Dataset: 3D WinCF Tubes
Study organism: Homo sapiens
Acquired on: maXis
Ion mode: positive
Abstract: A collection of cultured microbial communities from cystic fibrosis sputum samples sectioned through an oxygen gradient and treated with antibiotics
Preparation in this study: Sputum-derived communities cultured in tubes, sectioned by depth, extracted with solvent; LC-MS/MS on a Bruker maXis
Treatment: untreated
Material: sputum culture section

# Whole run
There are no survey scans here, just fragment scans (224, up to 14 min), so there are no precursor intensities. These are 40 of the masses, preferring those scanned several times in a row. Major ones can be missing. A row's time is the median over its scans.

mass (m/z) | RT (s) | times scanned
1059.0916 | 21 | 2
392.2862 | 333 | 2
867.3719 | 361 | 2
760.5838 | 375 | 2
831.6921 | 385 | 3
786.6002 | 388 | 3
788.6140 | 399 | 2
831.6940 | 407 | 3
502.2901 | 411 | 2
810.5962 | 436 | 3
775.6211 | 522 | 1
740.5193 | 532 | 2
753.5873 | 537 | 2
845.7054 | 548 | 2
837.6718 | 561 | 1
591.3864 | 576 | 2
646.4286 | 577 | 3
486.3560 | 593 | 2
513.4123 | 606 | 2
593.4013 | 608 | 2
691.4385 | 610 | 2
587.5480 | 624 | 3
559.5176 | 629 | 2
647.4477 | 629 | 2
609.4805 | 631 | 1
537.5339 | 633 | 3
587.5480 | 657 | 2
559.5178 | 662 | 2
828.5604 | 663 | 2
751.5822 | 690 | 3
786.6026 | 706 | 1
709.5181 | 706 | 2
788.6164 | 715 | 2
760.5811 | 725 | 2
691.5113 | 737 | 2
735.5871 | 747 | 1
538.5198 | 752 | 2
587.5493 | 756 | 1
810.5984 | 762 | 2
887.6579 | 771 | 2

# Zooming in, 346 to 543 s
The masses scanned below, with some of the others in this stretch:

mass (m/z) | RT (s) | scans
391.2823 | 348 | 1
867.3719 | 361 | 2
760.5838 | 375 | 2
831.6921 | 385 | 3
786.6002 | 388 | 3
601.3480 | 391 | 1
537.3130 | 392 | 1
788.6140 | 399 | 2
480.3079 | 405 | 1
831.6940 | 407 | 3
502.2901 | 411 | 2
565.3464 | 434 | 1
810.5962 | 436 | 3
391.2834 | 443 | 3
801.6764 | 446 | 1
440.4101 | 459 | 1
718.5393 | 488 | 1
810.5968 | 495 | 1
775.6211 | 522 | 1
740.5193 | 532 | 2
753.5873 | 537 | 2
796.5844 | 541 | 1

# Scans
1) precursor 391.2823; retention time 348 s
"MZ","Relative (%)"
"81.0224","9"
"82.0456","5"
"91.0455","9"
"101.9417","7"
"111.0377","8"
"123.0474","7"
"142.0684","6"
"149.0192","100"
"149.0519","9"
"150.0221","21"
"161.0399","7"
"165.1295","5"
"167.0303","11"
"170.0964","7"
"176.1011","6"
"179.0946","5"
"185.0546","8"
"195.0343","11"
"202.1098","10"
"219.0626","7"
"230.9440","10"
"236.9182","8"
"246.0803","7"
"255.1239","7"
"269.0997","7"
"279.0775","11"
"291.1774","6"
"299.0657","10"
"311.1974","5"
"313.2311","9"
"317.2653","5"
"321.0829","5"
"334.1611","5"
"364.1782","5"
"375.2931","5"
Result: Likely formula C24H38O4 ([M+H]+, ion C24H39O4+). Much of the strong signal is not assigned to this ion.

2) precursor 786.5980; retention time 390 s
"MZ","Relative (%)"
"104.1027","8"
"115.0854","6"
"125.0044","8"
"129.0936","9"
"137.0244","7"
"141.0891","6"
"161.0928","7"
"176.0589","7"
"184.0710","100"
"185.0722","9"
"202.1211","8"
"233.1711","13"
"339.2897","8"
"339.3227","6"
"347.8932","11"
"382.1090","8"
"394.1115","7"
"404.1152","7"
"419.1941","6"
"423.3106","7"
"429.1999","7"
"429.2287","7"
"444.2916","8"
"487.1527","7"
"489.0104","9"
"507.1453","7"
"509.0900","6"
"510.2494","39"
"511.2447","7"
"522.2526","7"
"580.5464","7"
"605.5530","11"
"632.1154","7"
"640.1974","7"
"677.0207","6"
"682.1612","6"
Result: Level 3: PC 36:2 | C44H84NO8P | [M+H]+. Sum composition; the individual chains are not resolved.
Fragment ions: 141.0891 C8H13O2+ | 202.1211 C13H16NO+ | 339.2897 C21H39O3+ | 339.3227 C22H43O2+ | 423.3106 C25H43O5+ | 605.5530 C39H73O4+ (C5H12NO4P lost)

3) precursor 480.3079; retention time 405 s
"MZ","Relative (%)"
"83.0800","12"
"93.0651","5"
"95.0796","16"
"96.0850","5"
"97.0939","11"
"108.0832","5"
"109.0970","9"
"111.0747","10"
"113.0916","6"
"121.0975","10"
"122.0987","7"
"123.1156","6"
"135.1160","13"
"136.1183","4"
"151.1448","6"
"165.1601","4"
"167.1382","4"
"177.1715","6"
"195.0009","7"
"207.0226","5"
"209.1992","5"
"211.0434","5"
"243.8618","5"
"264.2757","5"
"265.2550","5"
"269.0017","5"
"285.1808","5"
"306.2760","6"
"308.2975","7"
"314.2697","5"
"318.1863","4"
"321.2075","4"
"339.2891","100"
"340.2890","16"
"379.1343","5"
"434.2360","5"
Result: lysophosphatidylethanolamine; LPE 18:1; C23H46NO7P; [M+H]+.
Fragment ions: 123.1156 C9H15+ | 135.1160 C10H15+ | 285.1808 C12H30O5P+ (C11H17NO2 lost) | 306.2760 C20H36NO+ | 314.2697 C18H36NO3+ (C5H11O4P lost) | 339.2891 C21H39O3+ (C2H8NO4P lost)

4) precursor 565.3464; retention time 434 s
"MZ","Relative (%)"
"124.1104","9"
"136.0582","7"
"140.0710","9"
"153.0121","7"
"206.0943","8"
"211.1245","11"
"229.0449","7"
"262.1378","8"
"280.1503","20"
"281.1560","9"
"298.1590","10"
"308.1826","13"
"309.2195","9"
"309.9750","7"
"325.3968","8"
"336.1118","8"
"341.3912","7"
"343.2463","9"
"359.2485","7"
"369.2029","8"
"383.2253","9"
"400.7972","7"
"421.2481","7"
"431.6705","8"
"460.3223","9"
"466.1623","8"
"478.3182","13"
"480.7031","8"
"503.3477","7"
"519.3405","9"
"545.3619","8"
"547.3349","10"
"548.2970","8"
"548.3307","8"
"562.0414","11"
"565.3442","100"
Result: Best ion formula, uncertain: C28H50N2NaO8+. Another ion of the same compound would help confirm this.

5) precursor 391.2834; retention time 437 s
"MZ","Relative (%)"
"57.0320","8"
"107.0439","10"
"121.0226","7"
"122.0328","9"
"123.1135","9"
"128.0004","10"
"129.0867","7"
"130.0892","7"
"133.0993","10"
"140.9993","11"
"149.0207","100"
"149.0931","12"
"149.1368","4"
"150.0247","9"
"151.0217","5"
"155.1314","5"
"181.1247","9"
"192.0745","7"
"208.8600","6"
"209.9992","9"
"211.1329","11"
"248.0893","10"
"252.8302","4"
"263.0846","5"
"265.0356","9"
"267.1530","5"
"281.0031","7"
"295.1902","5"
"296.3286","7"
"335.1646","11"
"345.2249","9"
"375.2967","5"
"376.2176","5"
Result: Likely formula C24H38O4 ([M+H]+, ion C24H39O4+). Much of the strong signal is not assigned to this ion.

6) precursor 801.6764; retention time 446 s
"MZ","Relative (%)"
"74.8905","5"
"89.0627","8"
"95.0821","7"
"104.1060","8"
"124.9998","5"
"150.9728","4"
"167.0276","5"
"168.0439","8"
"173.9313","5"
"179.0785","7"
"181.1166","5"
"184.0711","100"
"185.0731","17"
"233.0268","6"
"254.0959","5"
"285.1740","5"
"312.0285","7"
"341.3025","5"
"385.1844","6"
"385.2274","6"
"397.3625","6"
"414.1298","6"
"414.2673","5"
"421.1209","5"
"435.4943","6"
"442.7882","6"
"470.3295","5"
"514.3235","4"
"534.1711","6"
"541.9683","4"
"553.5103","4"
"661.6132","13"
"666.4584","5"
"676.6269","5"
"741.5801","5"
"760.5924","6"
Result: By mass alone: 104.1060 C5H14NO+. No confident formula. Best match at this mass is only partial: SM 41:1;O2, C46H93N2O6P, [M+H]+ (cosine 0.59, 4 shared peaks).

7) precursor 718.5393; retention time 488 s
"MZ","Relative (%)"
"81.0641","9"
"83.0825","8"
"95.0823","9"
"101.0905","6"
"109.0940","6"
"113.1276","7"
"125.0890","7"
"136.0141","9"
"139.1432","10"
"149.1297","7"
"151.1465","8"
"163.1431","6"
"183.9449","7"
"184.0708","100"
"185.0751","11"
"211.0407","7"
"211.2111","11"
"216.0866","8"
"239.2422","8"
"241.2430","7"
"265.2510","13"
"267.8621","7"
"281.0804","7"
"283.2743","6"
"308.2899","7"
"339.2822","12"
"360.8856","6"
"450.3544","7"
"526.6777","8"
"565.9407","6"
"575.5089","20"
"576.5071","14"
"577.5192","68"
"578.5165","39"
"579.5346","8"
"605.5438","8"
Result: The ion is C39H77NO8P+. Likely class: Glycerophospholipids.
Fragment ions: 136.0141 C3H7NO3P+ | 151.1465 C11H19+ | 216.0866 C9H14NO5+ | 265.2510 C18H33O+ | 450.3544 C27H48NO4+ | 576.5071 C33H71NO4P+ (C6H6O4 lost) | 577.5192 C37H69O4+ (C2H8NO4P lost) | 579.5346 C37H71O4+ (C2H6NO4P lost)

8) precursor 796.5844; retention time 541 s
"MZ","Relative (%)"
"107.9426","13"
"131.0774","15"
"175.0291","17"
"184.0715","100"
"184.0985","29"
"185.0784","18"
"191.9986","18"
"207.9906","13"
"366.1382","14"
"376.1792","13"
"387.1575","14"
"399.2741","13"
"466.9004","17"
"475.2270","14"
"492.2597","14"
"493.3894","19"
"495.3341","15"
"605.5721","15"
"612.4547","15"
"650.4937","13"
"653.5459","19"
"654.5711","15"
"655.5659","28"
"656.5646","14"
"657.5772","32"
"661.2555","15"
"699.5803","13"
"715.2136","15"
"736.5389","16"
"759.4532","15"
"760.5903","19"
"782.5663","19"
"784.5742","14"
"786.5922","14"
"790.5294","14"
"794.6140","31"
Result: Best ion formula, uncertain: C45H83NO8P+. Likely class: Glycerophospholipids.
Fragment ions: 493.3894 C30H53O5+ | 612.4547 C31H67NO8P+ (C14H16 lost) | 655.5659 C43H75O4+ (C2H8NO4P lost) | 657.5772 C43H77O4+ (C2H6NO4P lost) | 782.5663 C44H81NO8P+ (CH2 lost)

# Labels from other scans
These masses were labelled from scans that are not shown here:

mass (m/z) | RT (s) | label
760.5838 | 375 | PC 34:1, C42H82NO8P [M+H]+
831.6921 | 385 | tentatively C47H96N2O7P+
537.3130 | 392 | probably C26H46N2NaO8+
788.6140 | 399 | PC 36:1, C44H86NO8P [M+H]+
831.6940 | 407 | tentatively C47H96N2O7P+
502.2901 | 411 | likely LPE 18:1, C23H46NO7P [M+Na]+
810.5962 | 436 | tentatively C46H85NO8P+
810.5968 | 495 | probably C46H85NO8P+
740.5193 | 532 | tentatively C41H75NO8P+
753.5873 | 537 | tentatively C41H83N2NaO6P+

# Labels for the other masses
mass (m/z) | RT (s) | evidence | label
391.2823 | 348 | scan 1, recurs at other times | probably C24H38O4 [M+H]+ (the spectrum may be mixed) (perhaps background, or a peak's tail)
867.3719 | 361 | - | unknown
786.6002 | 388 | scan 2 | PC 36:2, C44H84NO8P [M+H]+
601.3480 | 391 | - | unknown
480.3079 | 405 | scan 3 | LPE 18:1, C23H46NO7P [M+H]+
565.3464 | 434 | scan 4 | tentatively C28H50N2NaO8+
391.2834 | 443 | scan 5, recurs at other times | probably C24H38O4 [M+H]+ (the spectrum may be mixed) (perhaps background, or a peak's tail)
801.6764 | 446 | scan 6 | unknown
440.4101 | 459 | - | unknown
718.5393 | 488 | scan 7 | C39H77NO8P+
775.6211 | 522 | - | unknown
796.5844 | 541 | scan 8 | tentatively C45H83NO8P+